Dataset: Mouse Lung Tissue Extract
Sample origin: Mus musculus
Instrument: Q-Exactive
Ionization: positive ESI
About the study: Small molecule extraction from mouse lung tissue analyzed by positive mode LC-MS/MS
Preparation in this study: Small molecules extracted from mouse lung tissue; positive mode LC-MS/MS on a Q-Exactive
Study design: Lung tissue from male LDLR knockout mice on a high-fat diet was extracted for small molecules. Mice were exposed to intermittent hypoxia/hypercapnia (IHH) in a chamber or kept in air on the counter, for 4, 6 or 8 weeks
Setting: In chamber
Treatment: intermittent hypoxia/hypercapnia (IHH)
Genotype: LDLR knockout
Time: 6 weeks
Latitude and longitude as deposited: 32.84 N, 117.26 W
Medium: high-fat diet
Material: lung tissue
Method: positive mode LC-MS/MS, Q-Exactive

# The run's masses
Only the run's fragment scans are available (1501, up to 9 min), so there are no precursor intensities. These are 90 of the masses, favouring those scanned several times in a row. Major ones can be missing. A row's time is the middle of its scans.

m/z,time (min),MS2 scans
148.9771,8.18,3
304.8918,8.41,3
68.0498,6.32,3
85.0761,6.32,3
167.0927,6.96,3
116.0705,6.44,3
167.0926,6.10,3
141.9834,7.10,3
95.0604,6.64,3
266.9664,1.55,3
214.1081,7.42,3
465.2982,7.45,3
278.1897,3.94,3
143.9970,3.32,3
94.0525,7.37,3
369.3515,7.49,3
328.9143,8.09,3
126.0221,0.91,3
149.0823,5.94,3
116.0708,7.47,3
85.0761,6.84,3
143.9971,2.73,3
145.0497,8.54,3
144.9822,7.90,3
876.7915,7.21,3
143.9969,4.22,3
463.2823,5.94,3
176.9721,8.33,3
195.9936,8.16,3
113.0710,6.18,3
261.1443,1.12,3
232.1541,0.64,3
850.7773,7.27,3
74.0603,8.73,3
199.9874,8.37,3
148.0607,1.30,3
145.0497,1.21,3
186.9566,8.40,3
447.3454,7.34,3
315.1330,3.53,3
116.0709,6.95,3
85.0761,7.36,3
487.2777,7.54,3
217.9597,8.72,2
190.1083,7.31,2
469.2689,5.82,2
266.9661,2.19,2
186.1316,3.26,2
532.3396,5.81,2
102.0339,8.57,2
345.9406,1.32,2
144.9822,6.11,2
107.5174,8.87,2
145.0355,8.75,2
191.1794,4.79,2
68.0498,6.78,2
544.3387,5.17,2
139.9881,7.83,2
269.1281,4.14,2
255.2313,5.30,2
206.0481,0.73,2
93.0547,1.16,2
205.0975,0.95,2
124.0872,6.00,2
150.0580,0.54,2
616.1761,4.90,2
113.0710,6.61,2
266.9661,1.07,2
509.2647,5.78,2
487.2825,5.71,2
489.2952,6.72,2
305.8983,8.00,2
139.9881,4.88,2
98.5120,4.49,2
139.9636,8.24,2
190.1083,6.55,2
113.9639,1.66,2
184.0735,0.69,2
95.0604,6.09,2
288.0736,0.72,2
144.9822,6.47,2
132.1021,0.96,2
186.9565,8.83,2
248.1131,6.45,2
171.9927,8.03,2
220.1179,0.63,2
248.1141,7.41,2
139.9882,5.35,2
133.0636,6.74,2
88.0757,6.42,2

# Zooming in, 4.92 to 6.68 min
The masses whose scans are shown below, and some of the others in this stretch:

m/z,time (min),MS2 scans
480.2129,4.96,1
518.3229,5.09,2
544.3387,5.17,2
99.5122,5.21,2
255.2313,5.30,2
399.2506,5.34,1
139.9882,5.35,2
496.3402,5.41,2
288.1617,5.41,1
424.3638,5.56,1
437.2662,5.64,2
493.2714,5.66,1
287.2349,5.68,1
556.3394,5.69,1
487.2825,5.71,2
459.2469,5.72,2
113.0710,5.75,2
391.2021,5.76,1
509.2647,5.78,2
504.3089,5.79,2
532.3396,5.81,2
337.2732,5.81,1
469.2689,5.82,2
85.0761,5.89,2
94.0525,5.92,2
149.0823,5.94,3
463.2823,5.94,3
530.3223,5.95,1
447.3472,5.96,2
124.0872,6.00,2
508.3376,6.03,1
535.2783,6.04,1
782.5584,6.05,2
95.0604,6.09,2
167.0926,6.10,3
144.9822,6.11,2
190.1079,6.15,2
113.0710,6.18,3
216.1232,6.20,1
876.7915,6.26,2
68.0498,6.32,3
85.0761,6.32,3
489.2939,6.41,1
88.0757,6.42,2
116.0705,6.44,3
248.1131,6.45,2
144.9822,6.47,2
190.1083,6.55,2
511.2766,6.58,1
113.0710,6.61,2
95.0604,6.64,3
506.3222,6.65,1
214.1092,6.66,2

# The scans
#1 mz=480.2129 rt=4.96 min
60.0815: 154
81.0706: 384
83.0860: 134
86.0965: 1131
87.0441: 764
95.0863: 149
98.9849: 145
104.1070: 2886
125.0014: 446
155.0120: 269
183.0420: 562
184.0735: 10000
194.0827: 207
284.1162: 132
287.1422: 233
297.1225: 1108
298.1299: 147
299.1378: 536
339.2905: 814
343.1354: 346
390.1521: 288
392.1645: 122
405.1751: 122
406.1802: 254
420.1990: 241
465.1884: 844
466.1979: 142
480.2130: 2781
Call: By mass alone: 104.1070 C5H14NO+, 87.0441 C4H7O2+, 86.0965 C5H12N+. Often a marker: 104.1070 (choline); isomers are possible. Formula: undetermined. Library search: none.

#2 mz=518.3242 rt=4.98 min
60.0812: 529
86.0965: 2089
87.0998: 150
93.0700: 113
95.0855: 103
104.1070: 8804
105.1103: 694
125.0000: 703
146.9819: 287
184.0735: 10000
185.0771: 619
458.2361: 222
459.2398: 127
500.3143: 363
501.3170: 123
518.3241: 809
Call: Likely formula C26H48NO7P ([M+H]+, ion C26H49NO7P+). Likely class: Glycerophospholipids.
Peak assignments:
  m/z 518.3241 C26H49NO7P+ precursor
  m/z 184.0735 C5H15NO4P+
  m/z 125.0000 C2H6O4P+
  m/z 104.1070 C5H14NO+
  m/z 86.0965 C5H12N+
  m/z 60.0812 C3H10N+

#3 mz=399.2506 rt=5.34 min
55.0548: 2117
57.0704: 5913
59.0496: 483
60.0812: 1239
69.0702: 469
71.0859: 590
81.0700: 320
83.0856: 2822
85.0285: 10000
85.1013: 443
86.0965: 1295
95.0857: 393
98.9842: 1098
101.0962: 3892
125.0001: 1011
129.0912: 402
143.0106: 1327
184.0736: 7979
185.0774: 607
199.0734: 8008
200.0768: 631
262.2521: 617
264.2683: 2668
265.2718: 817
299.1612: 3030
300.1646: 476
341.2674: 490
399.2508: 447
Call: By mass alone: 86.0965 C5H12N+, 85.0285 C4H5O2+, 83.0856 C6H11+, 71.0859 C5H11+, 60.0812 C3H10N+, 57.0704 C4H9+, 55.0548 C4H7+. Often a marker: 85.0285 (the acylcarnitine marker); isomers are possible. Formula: undetermined. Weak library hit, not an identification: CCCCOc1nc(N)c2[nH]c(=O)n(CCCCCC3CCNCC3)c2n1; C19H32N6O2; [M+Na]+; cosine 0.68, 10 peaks.

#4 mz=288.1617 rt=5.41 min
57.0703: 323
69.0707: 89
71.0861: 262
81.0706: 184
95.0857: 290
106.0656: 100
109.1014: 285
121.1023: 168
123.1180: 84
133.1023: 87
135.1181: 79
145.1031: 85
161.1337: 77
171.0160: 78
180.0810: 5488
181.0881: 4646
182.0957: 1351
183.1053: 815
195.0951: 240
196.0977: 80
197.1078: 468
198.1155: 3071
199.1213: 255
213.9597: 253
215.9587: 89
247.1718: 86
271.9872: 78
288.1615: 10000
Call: By mass alone: 109.1014 C8H13+, 95.0857 C7H11+, 57.0703 C4H9+. Formula: undetermined. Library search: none.

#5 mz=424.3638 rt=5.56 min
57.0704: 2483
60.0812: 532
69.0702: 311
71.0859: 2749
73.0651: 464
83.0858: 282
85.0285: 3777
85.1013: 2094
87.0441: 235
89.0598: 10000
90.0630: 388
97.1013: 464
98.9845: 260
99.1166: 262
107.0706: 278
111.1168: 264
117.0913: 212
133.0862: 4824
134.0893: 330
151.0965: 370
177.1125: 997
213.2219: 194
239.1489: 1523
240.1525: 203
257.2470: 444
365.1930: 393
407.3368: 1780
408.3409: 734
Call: Tentatively Laureth-5, CCCCCCCCCCCCOCCOCCOCCOCCOCCO or a related isomer (C22H46O6, [M+NH4]+). Likely class: Organooxygen compounds.
Peak assignments:
  m/z 407.3368 C22H47O6+ loss of NH3
  m/z 239.1489 C10H23O6+
  m/z 97.1013 C7H13+
  m/z 85.1013 C6H13+
  m/z 85.0285 C4H5O2+
  m/z 73.0651 C4H9O+
  m/z 71.0859 C5H11+
  m/z 57.0704 C4H9+

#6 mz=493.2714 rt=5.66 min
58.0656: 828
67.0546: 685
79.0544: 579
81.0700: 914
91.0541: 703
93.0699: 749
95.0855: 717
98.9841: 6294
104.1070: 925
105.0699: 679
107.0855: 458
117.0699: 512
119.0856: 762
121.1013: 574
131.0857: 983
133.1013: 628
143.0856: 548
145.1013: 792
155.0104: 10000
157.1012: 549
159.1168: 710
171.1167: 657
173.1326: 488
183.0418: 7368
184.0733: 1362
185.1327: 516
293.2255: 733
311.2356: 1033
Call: By mass alone: 171.1167 C13H15+, 159.1168 C12H15+, 157.1012 C12H13+, 145.1013 C11H13+, 143.0856 C11H11+, 133.1013 C10H13+, 131.0857 C10H11+, 121.1013 C9H13+, 119.0856 C9H11+, 117.0699 C9H9+, 105.0699 C8H9+, 104.1070 C5H14NO+, 95.0855 C7H11+, 93.0699 C7H9+, 91.0541 C7H7+, 81.0700 C6H9+, 79.0544 C6H7+, 67.0546 C5H7+, 58.0656 C3H8N+. Formula: undetermined. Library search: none.

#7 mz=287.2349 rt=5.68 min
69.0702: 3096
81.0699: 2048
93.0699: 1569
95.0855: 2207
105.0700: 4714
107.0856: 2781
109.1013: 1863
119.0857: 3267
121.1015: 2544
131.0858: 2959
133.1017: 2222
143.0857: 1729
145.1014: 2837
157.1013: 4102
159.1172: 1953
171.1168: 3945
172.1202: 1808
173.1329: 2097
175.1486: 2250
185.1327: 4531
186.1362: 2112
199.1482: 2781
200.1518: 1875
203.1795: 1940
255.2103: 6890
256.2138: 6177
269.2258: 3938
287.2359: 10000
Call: Tentative composition C20H31O+.
Peak assignments:
  m/z 287.2359 C20H31O+ precursor
  m/z 269.2258 C20H29+ loss of H2O
  m/z 255.2103 C19H27+ loss of CH4O
  m/z 203.1795 C15H23+ loss of C5H8O
  m/z 199.1482 C15H19+ loss of C5H12O
  m/z 185.1327 C14H17+
  m/z 175.1486 C13H19+
  m/z 173.1329 C13H17+
  m/z 171.1168 C13H15+
  m/z 159.1172 C12H15+
  m/z 157.1013 C12H13+
  m/z 145.1014 C11H13+
  m/z 143.0857 C11H11+
  m/z 133.1017 C10H13+
  m/z 131.0858 C10H11+
  m/z 121.1015 C9H13+
  m/z 119.0857 C9H11+
  m/z 109.1013 C8H13+
  m/z 107.0856 C8H11+
  m/z 105.0700 C8H9+
  m/z 95.0855 C7H11+
  m/z 93.0699 C7H9+
  m/z 81.0699 C6H9+
  m/z 69.0702 C5H9+

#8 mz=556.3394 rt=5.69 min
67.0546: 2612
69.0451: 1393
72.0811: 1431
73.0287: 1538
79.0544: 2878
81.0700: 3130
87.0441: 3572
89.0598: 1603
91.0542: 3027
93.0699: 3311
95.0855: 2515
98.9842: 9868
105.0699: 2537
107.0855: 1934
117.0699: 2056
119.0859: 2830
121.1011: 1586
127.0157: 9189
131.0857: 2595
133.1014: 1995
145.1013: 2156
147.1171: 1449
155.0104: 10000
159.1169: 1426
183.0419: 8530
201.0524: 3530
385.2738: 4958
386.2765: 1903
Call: By mass alone: 159.1169 C12H15+, 147.1171 C11H15+, 145.1013 C11H13+, 133.1014 C10H13+, 131.0857 C10H11+, 121.1011 C9H13+, 119.0859 C9H11+, 117.0699 C9H9+, 107.0855 C8H11+, 105.0699 C8H9+, 95.0855 C7H11+, 93.0699 C7H9+, 91.0542 C7H7+, 89.0598 C4H9O2+, 87.0441 C4H7O2+, 81.0700 C6H9+, 79.0544 C6H7+, 73.0287 C3H5O2+, 72.0811 C4H10N+, 69.0451 C3H5N2+, 67.0546 C5H7+. Often a marker: 91.0542 (benzyl or tropylium), 89.0598 (polyethylene glycol unit); isomers are possible. Candidate ion formulas, none certain: C29H51NO7P+ 0.39. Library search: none. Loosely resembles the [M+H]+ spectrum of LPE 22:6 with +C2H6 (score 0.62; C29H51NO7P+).

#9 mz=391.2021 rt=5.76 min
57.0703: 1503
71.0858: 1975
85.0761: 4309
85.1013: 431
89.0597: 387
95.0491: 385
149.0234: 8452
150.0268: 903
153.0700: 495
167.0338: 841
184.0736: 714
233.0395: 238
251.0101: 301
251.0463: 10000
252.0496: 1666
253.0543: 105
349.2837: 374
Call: Likely Isodecyl diphenyl phosphate, CC(C)CCCCCCCOP(=O)(Oc1ccccc1)Oc1ccccc1 (C22H31O4P, [M+H]+).

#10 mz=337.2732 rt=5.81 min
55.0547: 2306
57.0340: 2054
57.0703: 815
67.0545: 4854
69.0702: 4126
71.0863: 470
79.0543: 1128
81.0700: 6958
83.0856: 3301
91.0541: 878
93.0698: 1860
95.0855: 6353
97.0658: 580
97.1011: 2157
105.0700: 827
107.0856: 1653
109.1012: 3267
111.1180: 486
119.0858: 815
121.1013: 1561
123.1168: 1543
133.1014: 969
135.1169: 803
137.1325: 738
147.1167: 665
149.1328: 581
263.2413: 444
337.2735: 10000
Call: Likely the lipid MG 18:2 (C21H38O4, [M+H-H2O]+).
Peak assignments:
  m/z 337.2735 C21H37O3+ precursor
  m/z 149.1328 C11H17+
  m/z 147.1167 C11H15+
  m/z 137.1325 C10H17+
  m/z 135.1169 C10H15+
  m/z 133.1014 C10H13+
  m/z 123.1168 C9H15+
  m/z 121.1013 C9H13+
  m/z 119.0858 C9H11+
  m/z 111.1180 C8H15+
  m/z 109.1012 C8H13+
  m/z 107.0856 C8H11+
  m/z 105.0700 C8H9+
  m/z 97.1011 C7H13+
  m/z 97.0658 C6H9O+
  m/z 95.0855 C7H11+
  m/z 93.0698 C7H9+
  m/z 91.0541 C7H7+
  m/z 83.0856 C6H11+
  m/z 81.0700 C6H9+
  m/z 79.0543 C6H7+
  m/z 71.0863 C5H11+
  m/z 69.0702 C5H9+
  m/z 67.0545 C5H7+
  m/z 57.0703 C4H9+
  m/z 57.0340 C3H5O+
  m/z 55.0547 C4H7+

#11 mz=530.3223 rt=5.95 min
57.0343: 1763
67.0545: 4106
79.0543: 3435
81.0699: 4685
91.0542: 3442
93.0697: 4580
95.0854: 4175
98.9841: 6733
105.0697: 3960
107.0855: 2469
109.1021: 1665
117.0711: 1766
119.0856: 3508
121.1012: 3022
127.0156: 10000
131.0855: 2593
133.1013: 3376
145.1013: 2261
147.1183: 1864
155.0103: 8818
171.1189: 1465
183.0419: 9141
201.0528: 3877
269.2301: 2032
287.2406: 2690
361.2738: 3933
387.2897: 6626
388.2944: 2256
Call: By mass alone: 145.1013 C11H13+, 133.1013 C10H13+, 131.0855 C10H11+, 121.1012 C9H13+, 119.0856 C9H11+, 117.0711 C9H9+, 109.1021 C8H13+, 107.0855 C8H11+, 105.0697 C8H9+, 95.0854 C7H11+, 93.0697 C7H9+, 91.0542 C7H7+, 81.0699 C6H9+, 79.0543 C6H7+, 67.0545 C5H7+, 57.0343 C3H5O+. Often a marker: 91.0542 (benzyl or tropylium); isomers are possible. Candidate ion formulas, none certain: C27H49NO7P+ 0.42; C25H50NNaO7P+ 0.25. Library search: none.

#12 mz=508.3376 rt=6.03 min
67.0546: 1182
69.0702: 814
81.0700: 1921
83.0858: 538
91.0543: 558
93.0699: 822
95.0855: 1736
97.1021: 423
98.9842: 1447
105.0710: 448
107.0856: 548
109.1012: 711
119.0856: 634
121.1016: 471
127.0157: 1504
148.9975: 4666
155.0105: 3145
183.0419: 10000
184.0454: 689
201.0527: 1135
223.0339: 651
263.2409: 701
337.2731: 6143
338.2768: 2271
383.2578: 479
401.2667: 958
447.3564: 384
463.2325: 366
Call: Tentative composition C25H51NO7P+.
Peak assignments:
  m/z 401.2667 C18H42O7P+
  m/z 383.2578 C18H40O6P+
  m/z 337.2731 C21H37O3+
  m/z 201.0527 C5H14O6P+
  m/z 183.0419 C5H12O5P+
  m/z 155.0105 C3H8O5P+
  m/z 127.0157 C2H8O4P+
  m/z 121.1016 C9H13+
  m/z 119.0856 C9H11+
  m/z 109.1012 C8H13+
  m/z 107.0856 C8H11+
  m/z 105.0710 C8H9+
  m/z 98.9842 H4O4P+
  m/z 97.1021 C7H13+
  m/z 95.0855 C7H11+
  m/z 93.0699 C7H9+
  m/z 91.0543 C7H7+
  m/z 83.0858 C6H11+
  m/z 81.0700 C6H9+
  m/z 69.0702 C5H9+
  m/z 67.0546 C5H7+

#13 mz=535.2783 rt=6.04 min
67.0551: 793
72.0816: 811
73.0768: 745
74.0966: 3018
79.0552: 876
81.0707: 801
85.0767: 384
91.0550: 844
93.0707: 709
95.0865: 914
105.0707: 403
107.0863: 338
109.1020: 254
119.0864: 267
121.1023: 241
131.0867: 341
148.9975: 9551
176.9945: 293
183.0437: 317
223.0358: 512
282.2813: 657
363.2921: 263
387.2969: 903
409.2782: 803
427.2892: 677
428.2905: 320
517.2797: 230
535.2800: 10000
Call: By mass alone: 95.0865 C7H11+, 93.0707 C7H9+, 91.0550 C7H7+, 81.0707 C6H9+, 79.0552 C6H7+, 74.0966 C4H12N+, 73.0768 C3H9N2+, 72.0816 C4H10N+, 67.0551 C5H7+. Formula: undetermined. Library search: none.

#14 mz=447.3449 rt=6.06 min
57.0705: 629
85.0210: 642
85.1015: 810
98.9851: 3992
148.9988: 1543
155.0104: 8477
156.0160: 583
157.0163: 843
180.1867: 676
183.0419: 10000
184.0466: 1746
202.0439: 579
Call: Tentative composition C28H47O4+. This scan alone may not settle the call. Much of the strong signal is not assigned to this ion.

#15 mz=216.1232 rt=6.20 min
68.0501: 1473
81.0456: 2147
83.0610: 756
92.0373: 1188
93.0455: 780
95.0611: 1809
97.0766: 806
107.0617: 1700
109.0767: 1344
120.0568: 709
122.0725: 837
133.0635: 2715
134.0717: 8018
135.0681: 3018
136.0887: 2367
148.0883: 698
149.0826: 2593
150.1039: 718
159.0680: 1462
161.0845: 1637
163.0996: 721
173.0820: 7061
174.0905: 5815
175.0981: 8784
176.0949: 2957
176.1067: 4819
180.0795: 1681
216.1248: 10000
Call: By mass alone: 109.0767 C6H9N2+, 97.0766 C5H9N2+, 95.0611 C5H7N2+, 83.0610 C4H7N2+, 81.0456 C4H5N2+, 68.0501 C4H6N+. Formula: undetermined. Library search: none.

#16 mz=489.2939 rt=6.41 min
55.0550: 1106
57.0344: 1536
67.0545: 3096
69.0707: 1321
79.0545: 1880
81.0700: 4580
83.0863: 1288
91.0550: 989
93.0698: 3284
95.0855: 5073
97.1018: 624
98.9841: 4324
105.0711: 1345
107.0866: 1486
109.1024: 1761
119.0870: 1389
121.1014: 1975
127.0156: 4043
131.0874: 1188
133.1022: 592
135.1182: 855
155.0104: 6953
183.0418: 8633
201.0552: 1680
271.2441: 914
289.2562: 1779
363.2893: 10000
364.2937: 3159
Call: Likely formula C25H45O7P ([M+H]+, ion C25H46O7P+).
Peak assignments:
  m/z 363.2893 C23H39O3+
  m/z 271.2441 C20H31+
  m/z 201.0552 C12H9O3+
  m/z 183.0418 C5H12O5P+
  m/z 155.0104 C3H8O5P+
  m/z 133.1022 C10H13+
  m/z 127.0156 C2H8O4P+
  m/z 121.1014 C9H13+
  m/z 109.1024 C8H13+
  m/z 107.0866 C8H11+
  m/z 105.0711 C8H9+
  m/z 98.9841 H4O4P+
  m/z 97.1018 C7H13+
  m/z 95.0855 C7H11+
  m/z 93.0698 C7H9+
  m/z 91.0550 C7H7+
  m/z 83.0863 C6H11+
  m/z 81.0700 C6H9+
  m/z 79.0545 C6H7+
  m/z 69.0707 C5H9+
  m/z 67.0545 C5H7+
  m/z 57.0344 C3H5O+
  m/z 55.0550 C4H7+
Candidates for C25H45O7P [M+H]+, with the chance of each:
  CCC=CCC=CCC=CCCCCCCCCCC(=O)OCC(O)COP(=O)(O)OCC (in silico), p=0.16
  other, p=0.84

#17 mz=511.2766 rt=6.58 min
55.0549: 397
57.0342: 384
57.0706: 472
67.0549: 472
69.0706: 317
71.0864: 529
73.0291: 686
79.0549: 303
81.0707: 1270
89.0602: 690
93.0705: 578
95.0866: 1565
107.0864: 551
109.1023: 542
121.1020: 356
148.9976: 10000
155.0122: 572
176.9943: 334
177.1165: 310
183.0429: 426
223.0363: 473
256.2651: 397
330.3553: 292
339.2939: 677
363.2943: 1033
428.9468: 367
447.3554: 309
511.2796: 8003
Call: Tentative composition C25H45NaO7P+. Another ion of the same compound would help confirm this.
Peak assignments:
  m/z 511.2796 C25H45NaO7P+ precursor
  m/z 148.9976 C2H7NaO4P+
  m/z 109.1023 C8H13+
  m/z 107.0864 C8H11+
  m/z 95.0866 C7H11+
  m/z 93.0705 C7H9+
  m/z 81.0707 C6H9+
  m/z 73.0291 C3H5O2+
  m/z 71.0864 C5H11+
  m/z 67.0549 C5H7+
  m/z 57.0706 C4H9+

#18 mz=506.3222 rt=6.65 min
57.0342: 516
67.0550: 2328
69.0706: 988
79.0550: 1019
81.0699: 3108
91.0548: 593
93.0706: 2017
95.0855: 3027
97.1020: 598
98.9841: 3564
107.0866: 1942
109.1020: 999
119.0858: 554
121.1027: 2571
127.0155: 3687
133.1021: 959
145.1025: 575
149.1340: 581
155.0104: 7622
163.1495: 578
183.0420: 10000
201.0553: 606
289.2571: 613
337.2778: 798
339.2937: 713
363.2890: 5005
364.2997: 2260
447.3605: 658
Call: By mass alone: 133.1021 C10H13+, 119.0858 C9H11+, 109.1020 C8H13+, 107.0866 C8H11+, 97.1020 C7H13+, 95.0855 C7H11+, 93.0706 C7H9+, 91.0548 C7H7+, 81.0699 C6H9+, 79.0550 C6H7+, 69.0706 C5H9+, 67.0550 C5H7+, 57.0342 C3H5O+. Candidate ion formulas, none certain: C25H49NO7P+ 0.24. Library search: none.

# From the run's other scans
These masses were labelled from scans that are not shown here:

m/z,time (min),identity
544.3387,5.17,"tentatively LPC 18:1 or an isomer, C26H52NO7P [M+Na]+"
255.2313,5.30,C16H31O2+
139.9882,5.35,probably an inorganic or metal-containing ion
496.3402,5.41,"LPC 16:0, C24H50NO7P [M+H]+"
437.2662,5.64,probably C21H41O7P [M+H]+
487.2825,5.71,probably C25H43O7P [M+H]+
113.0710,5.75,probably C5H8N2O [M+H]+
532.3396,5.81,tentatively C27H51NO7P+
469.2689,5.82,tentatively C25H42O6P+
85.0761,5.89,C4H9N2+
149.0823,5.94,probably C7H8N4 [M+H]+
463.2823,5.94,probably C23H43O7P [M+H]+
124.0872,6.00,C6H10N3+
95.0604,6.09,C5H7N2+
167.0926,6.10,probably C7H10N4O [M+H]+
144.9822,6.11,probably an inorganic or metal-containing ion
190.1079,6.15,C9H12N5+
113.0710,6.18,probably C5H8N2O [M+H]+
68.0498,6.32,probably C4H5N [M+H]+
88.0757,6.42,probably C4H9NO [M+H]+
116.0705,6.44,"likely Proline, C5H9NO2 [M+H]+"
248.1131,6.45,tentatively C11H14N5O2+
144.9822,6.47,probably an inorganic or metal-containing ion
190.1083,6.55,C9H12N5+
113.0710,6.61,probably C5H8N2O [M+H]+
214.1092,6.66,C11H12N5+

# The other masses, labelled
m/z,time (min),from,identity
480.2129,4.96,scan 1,unknown
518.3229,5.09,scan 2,probably C26H48NO7P [M+H]+
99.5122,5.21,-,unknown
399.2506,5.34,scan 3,unknown
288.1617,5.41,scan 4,unknown
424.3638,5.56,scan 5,"tentatively Laureth-5 or an isomer, C22H46O6 [M+NH4]+, usually a lab contaminant"
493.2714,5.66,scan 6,unknown
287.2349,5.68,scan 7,tentatively C20H31O+
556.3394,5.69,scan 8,unknown
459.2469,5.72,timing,probably [M+Na]+ of the molecule that gives 437.2662 (C21H41O7P)
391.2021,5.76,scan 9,"likely Isodecyl diphenyl phosphate, C22H31O4P [M+H]+, usually a lab contaminant"
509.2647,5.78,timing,probably [M+Na]+ of the molecule that gives 487.2825 (C25H43O7P)
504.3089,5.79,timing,probably [M+NH4]+ of the molecule that gives 487.2825 (C25H43O7P)
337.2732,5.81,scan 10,"likely MG 18:2, C21H38O4 [M+H-H2O]+"
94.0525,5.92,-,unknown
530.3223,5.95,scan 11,unknown
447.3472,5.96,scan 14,tentatively C28H47O4+ (the spectrum may be mixed)
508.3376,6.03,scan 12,tentatively C25H51NO7P+
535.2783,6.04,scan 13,unknown
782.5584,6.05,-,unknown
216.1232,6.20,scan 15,unknown
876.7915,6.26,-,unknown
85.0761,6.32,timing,probably [M+NH4]+ of the molecule that gives 68.0498 (C4H5N)
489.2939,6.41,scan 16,probably C25H45O7P [M+H]+
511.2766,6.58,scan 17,tentatively C25H45NaO7P+
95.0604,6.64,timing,probably [M+H-H2O]+ of the molecule that gives 113.0710 (C5H8N2O)
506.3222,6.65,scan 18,unknown

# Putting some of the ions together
- At 5.64 min, 2 masses probably come from one molecule, C21H41O7P: 437.2662 [M+H]+ and 459.2469 [M+Na]+.
- At 5.71 min, 3 masses probably come from one molecule, C25H43O7P: 487.2825 [M+H]+, 509.2647 [M+Na]+ and 504.3089 [M+NH4]+.
- At 6.32 min, 2 masses probably come from one molecule, C4H5N: 68.0498 [M+H]+ and 85.0761 [M+NH4]+.
- At 6.61 min, 2 masses probably come from one molecule, C5H8N2O: 113.0710 [M+H]+ and 95.0604 [M+H-H2O]+.